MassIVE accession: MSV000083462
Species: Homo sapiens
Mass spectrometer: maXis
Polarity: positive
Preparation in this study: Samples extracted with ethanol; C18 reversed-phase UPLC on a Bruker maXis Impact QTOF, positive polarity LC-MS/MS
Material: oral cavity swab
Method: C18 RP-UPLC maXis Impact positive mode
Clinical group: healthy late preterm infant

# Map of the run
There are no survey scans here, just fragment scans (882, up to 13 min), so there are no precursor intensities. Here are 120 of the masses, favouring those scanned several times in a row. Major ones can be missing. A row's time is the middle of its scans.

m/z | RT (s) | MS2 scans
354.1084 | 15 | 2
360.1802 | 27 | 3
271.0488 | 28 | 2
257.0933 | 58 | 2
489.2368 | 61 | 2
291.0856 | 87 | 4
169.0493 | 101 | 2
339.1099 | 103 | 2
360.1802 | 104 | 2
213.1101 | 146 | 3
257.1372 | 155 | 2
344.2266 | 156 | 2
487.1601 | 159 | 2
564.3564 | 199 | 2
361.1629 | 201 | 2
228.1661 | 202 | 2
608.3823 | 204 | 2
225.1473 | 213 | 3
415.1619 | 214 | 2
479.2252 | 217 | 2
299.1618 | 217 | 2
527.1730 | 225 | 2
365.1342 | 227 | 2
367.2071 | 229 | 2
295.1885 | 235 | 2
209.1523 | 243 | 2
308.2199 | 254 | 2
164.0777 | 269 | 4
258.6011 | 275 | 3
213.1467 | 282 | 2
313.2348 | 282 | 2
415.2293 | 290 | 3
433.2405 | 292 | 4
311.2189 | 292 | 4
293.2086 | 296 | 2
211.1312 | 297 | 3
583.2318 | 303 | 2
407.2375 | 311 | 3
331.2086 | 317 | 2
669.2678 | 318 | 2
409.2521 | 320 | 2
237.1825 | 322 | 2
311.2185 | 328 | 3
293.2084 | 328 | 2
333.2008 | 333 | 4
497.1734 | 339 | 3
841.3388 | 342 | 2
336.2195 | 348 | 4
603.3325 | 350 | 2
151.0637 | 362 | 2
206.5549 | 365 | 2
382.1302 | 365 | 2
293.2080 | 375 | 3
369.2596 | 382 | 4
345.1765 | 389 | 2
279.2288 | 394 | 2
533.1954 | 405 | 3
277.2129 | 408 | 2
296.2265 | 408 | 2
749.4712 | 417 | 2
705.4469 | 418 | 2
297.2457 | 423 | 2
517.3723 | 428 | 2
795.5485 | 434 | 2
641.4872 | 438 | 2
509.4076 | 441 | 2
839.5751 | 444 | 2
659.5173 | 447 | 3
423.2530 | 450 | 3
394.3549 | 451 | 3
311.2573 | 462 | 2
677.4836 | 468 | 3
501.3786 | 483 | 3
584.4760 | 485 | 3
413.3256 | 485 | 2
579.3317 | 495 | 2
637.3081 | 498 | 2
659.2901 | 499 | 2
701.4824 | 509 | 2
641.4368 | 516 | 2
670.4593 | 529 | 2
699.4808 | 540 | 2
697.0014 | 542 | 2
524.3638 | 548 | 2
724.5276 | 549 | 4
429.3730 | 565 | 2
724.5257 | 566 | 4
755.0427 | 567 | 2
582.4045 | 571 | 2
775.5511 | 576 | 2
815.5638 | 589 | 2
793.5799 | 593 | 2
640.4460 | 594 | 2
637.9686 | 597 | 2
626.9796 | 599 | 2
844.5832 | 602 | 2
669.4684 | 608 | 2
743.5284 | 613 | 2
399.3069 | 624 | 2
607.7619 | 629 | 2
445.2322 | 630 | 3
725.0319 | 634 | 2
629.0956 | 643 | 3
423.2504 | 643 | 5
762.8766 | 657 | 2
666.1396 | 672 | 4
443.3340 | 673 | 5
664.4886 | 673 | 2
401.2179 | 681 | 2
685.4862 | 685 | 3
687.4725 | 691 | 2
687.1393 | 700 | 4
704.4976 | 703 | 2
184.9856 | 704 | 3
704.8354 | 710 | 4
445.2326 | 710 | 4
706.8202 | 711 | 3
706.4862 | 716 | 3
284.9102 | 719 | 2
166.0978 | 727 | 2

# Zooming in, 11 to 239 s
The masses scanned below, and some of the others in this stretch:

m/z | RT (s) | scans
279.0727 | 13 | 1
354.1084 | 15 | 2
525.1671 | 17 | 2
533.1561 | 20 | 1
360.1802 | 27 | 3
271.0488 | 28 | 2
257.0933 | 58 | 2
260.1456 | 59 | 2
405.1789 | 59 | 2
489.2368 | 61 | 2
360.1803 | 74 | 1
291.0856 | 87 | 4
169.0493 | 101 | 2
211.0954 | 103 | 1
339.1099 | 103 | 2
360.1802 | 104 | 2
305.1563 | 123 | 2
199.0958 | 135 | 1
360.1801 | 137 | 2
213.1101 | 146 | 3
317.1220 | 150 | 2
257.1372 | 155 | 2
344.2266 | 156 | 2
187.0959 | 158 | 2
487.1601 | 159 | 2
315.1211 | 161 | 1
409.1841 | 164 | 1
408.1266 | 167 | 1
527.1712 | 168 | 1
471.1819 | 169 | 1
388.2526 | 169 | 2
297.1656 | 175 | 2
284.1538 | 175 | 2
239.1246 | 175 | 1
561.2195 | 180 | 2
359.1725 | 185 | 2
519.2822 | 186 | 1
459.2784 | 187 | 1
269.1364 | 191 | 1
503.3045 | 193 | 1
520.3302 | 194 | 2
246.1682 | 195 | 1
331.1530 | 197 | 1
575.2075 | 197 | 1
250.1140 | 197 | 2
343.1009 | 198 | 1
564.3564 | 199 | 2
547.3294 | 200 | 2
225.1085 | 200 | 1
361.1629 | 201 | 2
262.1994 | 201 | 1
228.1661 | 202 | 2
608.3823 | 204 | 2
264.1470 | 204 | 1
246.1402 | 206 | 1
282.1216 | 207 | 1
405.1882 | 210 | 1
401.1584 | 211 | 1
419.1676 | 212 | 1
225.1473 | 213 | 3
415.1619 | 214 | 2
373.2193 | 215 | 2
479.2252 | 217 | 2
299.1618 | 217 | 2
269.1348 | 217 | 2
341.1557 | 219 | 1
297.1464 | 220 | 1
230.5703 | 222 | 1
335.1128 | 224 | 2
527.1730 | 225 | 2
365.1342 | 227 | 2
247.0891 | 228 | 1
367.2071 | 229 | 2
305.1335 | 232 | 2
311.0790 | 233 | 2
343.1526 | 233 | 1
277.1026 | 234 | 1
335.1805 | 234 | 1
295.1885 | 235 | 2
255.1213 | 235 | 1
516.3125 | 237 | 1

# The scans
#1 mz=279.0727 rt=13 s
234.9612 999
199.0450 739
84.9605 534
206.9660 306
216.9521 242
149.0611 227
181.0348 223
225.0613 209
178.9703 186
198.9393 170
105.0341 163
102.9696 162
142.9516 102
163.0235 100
Likely metal adduct ion.

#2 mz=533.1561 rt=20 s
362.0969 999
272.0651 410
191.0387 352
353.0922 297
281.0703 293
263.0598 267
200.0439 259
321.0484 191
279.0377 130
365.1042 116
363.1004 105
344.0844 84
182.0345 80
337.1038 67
Precursor loses C6H12O6 to 353.0922.

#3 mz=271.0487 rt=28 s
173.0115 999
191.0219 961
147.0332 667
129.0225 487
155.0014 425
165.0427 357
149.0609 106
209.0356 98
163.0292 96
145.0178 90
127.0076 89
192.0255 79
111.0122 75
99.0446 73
Likely metal adduct ion.

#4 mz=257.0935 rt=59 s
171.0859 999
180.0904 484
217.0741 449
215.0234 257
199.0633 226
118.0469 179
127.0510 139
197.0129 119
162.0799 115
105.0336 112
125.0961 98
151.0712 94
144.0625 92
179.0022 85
Likely metal adduct ion.

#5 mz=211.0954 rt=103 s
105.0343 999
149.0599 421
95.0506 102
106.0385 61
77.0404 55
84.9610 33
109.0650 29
Assigned ions: 149.0599 C9H9O2+, 105.0343 C7H5O+, 95.0506 C6H7O+. [M+H]+ of C11H14O4, probably 2-(2-Hydroxyethoxy)ethyl benzoate, O=C(OCCOCCO)c1ccccc1. Likely class: Benzene and substituted derivatives.
Ranked candidates for C11H14O4 [M+H]+:
- 2-(2-Hydroxyethoxy)ethyl benzoate, O=C(OCCOCCO)c1ccccc1: 0.74
- none of these: 0.26

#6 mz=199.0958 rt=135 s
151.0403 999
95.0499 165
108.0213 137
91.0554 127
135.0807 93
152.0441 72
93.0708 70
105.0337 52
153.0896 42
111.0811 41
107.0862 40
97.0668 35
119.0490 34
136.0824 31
Peaks explained: 151.0403 C8H7O3+, 95.0499 C6H7O+. Ion C10H15O4+, likely [M+H]+ of C10H14O4; structure open.

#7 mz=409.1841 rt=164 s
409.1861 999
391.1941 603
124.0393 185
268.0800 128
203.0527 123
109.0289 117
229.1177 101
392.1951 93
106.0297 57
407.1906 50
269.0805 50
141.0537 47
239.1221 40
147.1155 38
Best ion formula, uncertain: C19H30NaO8+. This scan alone may not settle the call.

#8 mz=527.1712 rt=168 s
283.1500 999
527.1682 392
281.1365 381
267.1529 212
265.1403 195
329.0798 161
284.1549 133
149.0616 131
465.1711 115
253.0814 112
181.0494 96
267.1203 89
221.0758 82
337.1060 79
Assigned product ions: 465.1711 C21H30NaO10+, 265.1403 C13H22NaO4+, 149.0616 C9H9O2+. Ion C22H32NaO13+, likely [M+Na]+ of C22H32O13; structure open.
Ranked candidates for C22H32O13 [M+Na]+:
- COc1cc(CC(O)CO)ccc1OC1OC(COC(=O)CC(C)(O)CC(=O)O)C(O)C(O)C1O (in silico): 0.16
- none of these: 0.84

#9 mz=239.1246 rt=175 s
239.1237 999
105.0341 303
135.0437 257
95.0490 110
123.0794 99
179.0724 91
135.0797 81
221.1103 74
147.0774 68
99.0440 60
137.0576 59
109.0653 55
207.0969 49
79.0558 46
Precursor loses CH4O to 207.0969. By mass alone: 79.0558 C6H7+.

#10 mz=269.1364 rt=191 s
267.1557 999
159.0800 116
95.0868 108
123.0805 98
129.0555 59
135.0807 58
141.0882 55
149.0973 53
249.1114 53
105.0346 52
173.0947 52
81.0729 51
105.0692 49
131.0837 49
Best ion formula, uncertain: C14H21O5+. This scan alone may not settle the call. Much of the strong signal is not assigned to this ion.

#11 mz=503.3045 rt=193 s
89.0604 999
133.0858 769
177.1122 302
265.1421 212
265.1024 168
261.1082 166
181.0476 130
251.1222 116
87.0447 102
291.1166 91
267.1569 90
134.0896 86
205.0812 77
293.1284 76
Fragments: 265.1421 C15H21O4+, 177.1122 C8H17O4+, 133.0858 C6H13O3+, 89.0604 C4H9O2+. [M+H]+ of C22H46O12, probably undecaethylene glycol, OCCOCCOCCOCCOCCOCCOCCOCCOCCOCCOCCO. Likely class: Organooxygen compounds.
Ranked candidates for C22H46O12 [M+H]+:
- undecaethylene glycol, OCCOCCOCCOCCOCCOCCOCCOCCOCCOCCOCCO: 0.85
- none of these: 0.15

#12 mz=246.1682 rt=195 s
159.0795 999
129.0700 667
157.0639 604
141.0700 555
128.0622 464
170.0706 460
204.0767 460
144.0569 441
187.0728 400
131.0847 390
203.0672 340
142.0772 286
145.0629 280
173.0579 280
Assigned ions: 131.0847 C10H11+, 129.0700 C10H9+. Ion C12H24NO4+, likely [M+NH4]+ of C12H20O4; structure open. Much of the strong signal is not assigned to this ion.

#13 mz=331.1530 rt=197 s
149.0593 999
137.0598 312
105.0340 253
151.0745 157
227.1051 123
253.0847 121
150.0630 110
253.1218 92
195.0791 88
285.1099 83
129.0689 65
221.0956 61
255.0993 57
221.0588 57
Likely calcium adduct ion: CaC14H29NO3S+.

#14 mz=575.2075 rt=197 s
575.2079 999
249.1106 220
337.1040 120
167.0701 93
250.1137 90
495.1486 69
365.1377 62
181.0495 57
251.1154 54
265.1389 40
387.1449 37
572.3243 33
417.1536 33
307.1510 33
Fragments: 337.1040 C18H18NaO5+, 167.0701 C9H11O3+. [M+Na]+ of C27H36O12; probably Lyoniside, COc1cc(C2c3c(cc(OC)c(O)c3OC)CC(CO)C2COC2OCC(O)C(O)C2O)cc(OC)c1O or a near isomer.
Ranked candidates for C27H36O12 [M+Na]+:
- Lyoniside, COc1cc(C2c3c(cc(OC)c(O)c3OC)CC(CO)C2COC2OCC(O)C(O)C2O)cc(OC)c1O: 0.41
- none of these: 0.59

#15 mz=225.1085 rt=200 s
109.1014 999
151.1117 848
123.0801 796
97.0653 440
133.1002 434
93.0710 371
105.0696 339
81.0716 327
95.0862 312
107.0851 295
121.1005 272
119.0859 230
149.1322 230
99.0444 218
Best ion formula, uncertain: C10H18NaO4+. The call may need more than this one scan.

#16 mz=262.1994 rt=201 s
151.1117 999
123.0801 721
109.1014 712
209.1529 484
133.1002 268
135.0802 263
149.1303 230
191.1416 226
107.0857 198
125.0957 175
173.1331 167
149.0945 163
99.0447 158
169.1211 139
Assigned ions: 209.1529 C13H21O2+, 151.1117 C10H15O+, 135.0802 C9H11O+, 133.1002 C10H13+, 123.0801 C8H11O+, 109.1014 C8H13+. Ion C13H28NO4+, likely [M+NH4]+ of C13H24O4; structure open.

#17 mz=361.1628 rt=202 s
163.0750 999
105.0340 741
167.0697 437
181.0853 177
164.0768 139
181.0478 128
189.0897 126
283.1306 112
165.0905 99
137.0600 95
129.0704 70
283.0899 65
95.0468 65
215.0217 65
Best ion formula, uncertain: C20H25O6+. This ion alone may not settle the call.

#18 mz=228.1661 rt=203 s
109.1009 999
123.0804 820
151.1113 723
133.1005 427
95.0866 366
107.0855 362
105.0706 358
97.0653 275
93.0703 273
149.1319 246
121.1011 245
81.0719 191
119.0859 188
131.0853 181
Ion C13H23O3+, likely [M+H]+ of C13H22O3; structure open. The selected precursor is its M+1 isotope peak.

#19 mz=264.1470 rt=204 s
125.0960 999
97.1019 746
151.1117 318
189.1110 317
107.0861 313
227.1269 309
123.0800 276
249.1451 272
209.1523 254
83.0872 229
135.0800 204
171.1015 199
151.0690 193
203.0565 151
Candidate ion formulas, none certain: C11H22NO6+ 0.32. By mass alone: 107.0861 C8H11+, 97.1019 C7H13+, 83.0872 C6H11+.

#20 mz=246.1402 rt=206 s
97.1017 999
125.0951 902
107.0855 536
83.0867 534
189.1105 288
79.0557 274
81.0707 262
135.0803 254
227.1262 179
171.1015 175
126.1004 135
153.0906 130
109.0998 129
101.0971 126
By mass alone: 97.1017 C7H13+, 83.0867 C6H11+, 81.0707 C6H9+, 79.0557 C6H7+.

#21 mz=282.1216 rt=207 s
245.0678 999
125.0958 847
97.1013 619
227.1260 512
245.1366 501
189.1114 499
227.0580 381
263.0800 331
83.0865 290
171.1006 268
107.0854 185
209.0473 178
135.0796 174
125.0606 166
By mass alone: 97.1013 C7H13+, 83.0865 C6H11+.

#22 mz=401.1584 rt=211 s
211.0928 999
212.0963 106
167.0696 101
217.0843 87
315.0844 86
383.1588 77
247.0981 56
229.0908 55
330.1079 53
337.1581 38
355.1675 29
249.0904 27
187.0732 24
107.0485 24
Fragment formulas: 217.0843 C13H13O3+, 167.0696 C9H11O3+. Best ion formula, uncertain: C22H25O7+. Much of the strong signal is not assigned to this ion.

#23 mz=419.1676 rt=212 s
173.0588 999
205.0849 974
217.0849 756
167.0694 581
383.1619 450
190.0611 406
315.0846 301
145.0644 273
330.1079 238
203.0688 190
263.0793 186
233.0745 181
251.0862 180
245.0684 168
Assigned ions: 315.0846 C17H15O6+, 217.0849 C13H13O3+, 205.0849 C12H13O3+, 173.0588 C11H9O2+, 167.0694 C9H11O3+, 145.0644 C10H9O+. [M+H]+ of C22H26O8, probably syringaresinol, COc1cc(C2OCC3C(c4cc(OC)c(O)c(OC)c4)OCC23)cc(OC)c1O. Likely class: Furanoid lignans.
Ranked candidates for C22H26O8 [M+H]+:
- syringaresinol, COc1cc(C2OCC3C(c4cc(OC)c(O)c(OC)c4)OCC23)cc(OC)c1O: 0.71
- COc1cc(O)cc(OC)c1C1OCC2C(c3c(OC)cc(O)cc3OC)OCC12: 0.05
- none of these: 0.24

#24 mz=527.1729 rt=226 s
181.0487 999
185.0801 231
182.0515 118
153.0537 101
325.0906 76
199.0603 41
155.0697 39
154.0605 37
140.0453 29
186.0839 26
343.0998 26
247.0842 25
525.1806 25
Assigned product ions: 185.0801 C9H13O4+, 181.0487 C9H9O4+, 153.0537 C8H9O3+. Tentatively COc1cc(C(=O)OCC2OC(Oc3cc(OC)c(OC)c(OC)c3)C(O)C(O)C2O)cc(OC)c1O or a related isomer (C24H30O13, [M+H]+). Likely class: Tannins.
Ranked candidates for C24H30O13 [M+H]+:
- COc1cc(C(=O)OCC2OC(Oc3cc(OC)c(OC)c(OC)c3)C(O)C(O)C2O)cc(OC)c1O: 0.12
- COc1cc(OC)c(OC2OC(COC(=O)c3cc(OC)c(O)c(OC)c3)C(O)C(O)C2O)c(OC)c1 (in silico): 0.04
- none of these: 0.84

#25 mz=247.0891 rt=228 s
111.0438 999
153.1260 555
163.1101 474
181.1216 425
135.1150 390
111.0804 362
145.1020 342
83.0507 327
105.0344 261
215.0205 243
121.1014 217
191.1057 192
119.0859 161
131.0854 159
No annotation.

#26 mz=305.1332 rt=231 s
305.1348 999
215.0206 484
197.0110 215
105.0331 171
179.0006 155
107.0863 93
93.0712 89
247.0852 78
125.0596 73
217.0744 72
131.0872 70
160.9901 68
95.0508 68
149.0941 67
Best ion formula, uncertain: C15H22NaO5+. This scan alone may not settle the call.

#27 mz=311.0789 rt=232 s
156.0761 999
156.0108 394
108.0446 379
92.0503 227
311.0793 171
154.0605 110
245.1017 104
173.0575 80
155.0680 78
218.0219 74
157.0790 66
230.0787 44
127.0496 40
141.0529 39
Peaks explained: 156.0761 C6H10N3O2+, 156.0108 C6H6NO2S+, 108.0446 C6H6NO+, 92.0503 C6H6N+. [M+H]+ of C12H14N4O4S, probably Sulfadimethoxine, COc1cc(NS(=O)(=O)c2ccc(N)cc2)nc(OC)n1. Likely class: Benzene and substituted derivatives.
Ranked candidates for C12H14N4O4S [M+H]+:
- Sulfadimethoxine, COc1cc(NS(=O)(=O)c2ccc(N)cc2)nc(OC)n1: 0.79
- sulphamoprine, COc1cc(OC)nc(NS(=O)(=O)c2ccc(N)cc2)n1: 0.09
- Sulfadoxine, COc1ncnc(NS(=O)(=O)c2ccc(N)cc2)c1OC: 0.05
- none of these: 0.07

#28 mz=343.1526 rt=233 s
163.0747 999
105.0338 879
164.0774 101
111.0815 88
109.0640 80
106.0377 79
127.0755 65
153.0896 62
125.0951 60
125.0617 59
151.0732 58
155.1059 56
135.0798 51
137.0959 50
Tentatively Di(propylene glycol) dibenzoate, CC(COCC(C)OC(=O)c1ccccc1)OC(=O)c1ccccc1 or a related isomer (C20H22O5, [M+H]+). This scan alone may not settle the call.
Ranked candidates for C20H22O5 [M+H]+:
- Di(propylene glycol) dibenzoate, CC(COCC(C)OC(=O)c1ccccc1)OC(=O)c1ccccc1: 0.37
- 2-(2-benzoyloxypropoxy)propyl benzoate, CC(COC(=O)c1ccccc1)OCC(C)OC(=O)c1ccccc1: 0.23
- 3-(3-benzoyloxypropoxy)propyl benzoate, O=C(OCCCOCCCOC(=O)c1ccccc1)c1ccccc1: 0.11
- 3-(2-benzoyloxypropoxy)propyl benzoate, CC(COCCCOC(=O)c1ccccc1)OC(=O)c1ccccc1: 0.03
- none of these: 0.26

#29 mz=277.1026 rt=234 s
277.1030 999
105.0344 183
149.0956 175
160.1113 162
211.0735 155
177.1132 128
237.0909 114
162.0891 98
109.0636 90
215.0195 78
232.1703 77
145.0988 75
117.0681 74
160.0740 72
Best ion formula, uncertain: C13H18NaO5+. This scan alone may not settle the call.

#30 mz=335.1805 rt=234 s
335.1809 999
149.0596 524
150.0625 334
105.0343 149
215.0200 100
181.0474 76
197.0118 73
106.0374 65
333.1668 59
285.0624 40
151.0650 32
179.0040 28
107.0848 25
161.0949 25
Best ion formula, uncertain: C17H28NaO5+. This ion alone may not settle the call.

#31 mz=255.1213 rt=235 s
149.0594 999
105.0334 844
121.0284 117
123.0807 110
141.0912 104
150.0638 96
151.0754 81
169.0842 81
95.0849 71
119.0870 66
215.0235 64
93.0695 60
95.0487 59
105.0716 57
Tentatively 2-[2-(2-hydroxyethoxy)ethoxy]ethyl benzoate, O=C(OCCOCCOCCO)c1ccccc1 (C13H18O5, [M+H]+). Likely class: Benzene and substituted derivatives. This scan alone may not settle the call.
Ranked candidates for C13H18O5 [M+H]+:
- 2-[2-(2-hydroxyethoxy)ethoxy]ethyl benzoate, O=C(OCCOCCOCCO)c1ccccc1: 0.66
- none of these: 0.34

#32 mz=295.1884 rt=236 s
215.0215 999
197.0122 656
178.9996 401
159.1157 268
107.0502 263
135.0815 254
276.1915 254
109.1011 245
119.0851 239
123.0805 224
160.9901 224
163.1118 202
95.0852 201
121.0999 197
Ion C17H27O4+, likely [M+H]+ of C17H26O4; structure open. This scan alone may not settle the call.

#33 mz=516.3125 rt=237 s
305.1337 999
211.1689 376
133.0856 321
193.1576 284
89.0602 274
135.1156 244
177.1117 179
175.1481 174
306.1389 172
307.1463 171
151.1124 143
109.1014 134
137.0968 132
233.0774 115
Best ion formula, uncertain: C26H46NO9+. This scan alone may not settle the call.

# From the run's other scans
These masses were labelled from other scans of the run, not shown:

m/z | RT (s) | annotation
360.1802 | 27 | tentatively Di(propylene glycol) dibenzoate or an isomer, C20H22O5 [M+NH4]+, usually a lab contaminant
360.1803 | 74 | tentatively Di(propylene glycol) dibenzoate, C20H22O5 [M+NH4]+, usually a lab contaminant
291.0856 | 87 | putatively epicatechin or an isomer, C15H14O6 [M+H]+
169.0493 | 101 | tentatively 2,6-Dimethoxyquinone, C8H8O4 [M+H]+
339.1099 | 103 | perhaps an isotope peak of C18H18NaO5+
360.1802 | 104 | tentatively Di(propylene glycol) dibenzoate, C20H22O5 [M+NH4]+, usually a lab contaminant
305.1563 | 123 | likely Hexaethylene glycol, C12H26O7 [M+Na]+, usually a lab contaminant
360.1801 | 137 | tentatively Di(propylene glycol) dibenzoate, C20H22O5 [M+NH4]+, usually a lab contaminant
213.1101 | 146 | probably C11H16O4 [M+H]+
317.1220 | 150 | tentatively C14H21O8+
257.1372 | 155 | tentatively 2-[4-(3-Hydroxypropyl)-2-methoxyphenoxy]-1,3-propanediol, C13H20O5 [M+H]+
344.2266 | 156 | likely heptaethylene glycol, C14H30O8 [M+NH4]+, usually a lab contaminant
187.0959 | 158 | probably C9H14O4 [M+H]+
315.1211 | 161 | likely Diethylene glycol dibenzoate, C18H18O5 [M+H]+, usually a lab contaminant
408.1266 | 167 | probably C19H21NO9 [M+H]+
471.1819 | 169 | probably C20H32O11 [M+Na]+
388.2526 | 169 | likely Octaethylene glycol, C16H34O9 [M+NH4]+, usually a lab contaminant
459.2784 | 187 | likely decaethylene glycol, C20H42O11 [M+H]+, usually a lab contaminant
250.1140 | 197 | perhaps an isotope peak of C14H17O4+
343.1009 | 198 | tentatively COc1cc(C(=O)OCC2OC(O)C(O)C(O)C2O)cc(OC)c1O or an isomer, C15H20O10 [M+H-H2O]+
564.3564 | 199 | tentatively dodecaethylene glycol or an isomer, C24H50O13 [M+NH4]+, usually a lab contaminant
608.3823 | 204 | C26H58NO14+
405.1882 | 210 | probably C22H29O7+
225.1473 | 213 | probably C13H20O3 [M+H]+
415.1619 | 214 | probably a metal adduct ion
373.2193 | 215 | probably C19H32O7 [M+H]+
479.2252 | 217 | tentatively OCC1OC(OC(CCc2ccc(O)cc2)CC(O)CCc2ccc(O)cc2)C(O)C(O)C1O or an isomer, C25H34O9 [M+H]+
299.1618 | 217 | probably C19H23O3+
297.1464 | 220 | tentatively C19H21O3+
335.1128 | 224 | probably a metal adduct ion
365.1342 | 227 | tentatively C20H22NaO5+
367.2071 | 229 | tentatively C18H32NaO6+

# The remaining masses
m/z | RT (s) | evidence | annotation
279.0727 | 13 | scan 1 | probably a metal adduct ion
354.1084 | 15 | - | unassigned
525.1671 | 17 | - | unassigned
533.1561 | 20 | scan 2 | unassigned
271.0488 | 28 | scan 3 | probably a metal adduct ion
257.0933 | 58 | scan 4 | probably a metal adduct ion
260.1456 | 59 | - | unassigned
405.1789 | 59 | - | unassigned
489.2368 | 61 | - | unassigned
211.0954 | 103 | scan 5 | likely 2-(2-Hydroxyethoxy)ethyl benzoate, C11H14O4 [M+H]+, usually a lab contaminant
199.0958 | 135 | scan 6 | probably C10H14O4 [M+H]+
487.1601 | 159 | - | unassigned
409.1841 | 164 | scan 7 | tentatively C19H30NaO8+
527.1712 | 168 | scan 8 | probably C22H32O13 [M+Na]+
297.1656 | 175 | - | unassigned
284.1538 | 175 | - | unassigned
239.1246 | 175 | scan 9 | unassigned
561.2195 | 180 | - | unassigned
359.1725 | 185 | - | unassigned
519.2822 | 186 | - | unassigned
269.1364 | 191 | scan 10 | tentatively C14H21O5+ (the spectrum may be mixed)
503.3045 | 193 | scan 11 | likely undecaethylene glycol, C22H46O12 [M+H]+, usually a lab contaminant
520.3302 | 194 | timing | probably [M+NH4]+ of the molecule that gives 503.3045 (likely undecaethylene glycol), usually a lab contaminant
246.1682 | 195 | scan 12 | probably C12H20O4 [M+NH4]+ (the spectrum may be mixed)
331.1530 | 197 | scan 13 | probably a calcium adduct ion
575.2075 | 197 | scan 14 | likely Lyoniside or an isomer, C27H36O12 [M+Na]+
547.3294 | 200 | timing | probably [M+H]+ of the molecule that gives 564.3564 (tentatively dodecaethylene glycol or an isomer), usually a lab contaminant
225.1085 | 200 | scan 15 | tentatively C10H18NaO4+
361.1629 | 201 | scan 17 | tentatively C20H25O6+
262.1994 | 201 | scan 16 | probably C13H24O4 [M+NH4]+
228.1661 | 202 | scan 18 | perhaps an isotope peak of C13H23O3+
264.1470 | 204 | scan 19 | unassigned
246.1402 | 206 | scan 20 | unassigned
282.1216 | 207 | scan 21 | unassigned
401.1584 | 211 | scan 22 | tentatively C22H25O7+ (the spectrum may be mixed)
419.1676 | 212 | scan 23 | likely syringaresinol, C22H26O8 [M+H]+
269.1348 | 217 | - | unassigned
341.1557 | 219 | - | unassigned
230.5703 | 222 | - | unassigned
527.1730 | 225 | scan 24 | tentatively COc1cc(C(=O)OCC2OC(Oc3cc(OC)c(OC)c(OC)c3)C(O)C(O)C2O)cc(OC)c1O or an isomer, C24H30O13 [M+H]+
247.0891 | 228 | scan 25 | unassigned
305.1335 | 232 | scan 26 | tentatively C15H22NaO5+
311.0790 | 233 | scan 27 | likely Sulfadimethoxine, C12H14N4O4S [M+H]+, often an added standard
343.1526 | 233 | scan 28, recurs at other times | tentatively Di(propylene glycol) dibenzoate or an isomer, C20H22O5 [M+H]+, usually a lab contaminant (perhaps background, or a peak's tail)
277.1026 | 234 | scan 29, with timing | probably [M+Na]+ of the molecule that gives 255.1213 (tentatively 2-[2-(2-hydroxyethoxy)ethoxy]ethyl benzoate), usually a lab contaminant
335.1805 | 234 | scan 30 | tentatively C17H28NaO5+
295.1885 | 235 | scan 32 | probably C17H26O4 [M+H]+
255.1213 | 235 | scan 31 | tentatively 2-[2-(2-hydroxyethoxy)ethoxy]ethyl benzoate, C13H18O5 [M+H]+, usually a lab contaminant
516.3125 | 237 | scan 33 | tentatively C26H46NO9+

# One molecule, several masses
- At 193 s, 2 masses probably come from one molecule, likely undecaethylene glycol (C22H46O12), usually a lab contaminant: 503.3045 [M+H]+ and 520.3302 [M+NH4]+.
- At 199 s, 2 masses probably come from one molecule, tentatively dodecaethylene glycol or an isomer (C24H50O13), usually a lab contaminant: 564.3564 [M+NH4]+ and 547.3294 [M+H]+.
- At 235 s, 2 masses probably come from one molecule, tentatively 2-[2-(2-hydroxyethoxy)ethoxy]ethyl benzoate (C13H18O5), usually a lab contaminant: 255.1213 [M+H]+ and 277.1026 [M+Na]+.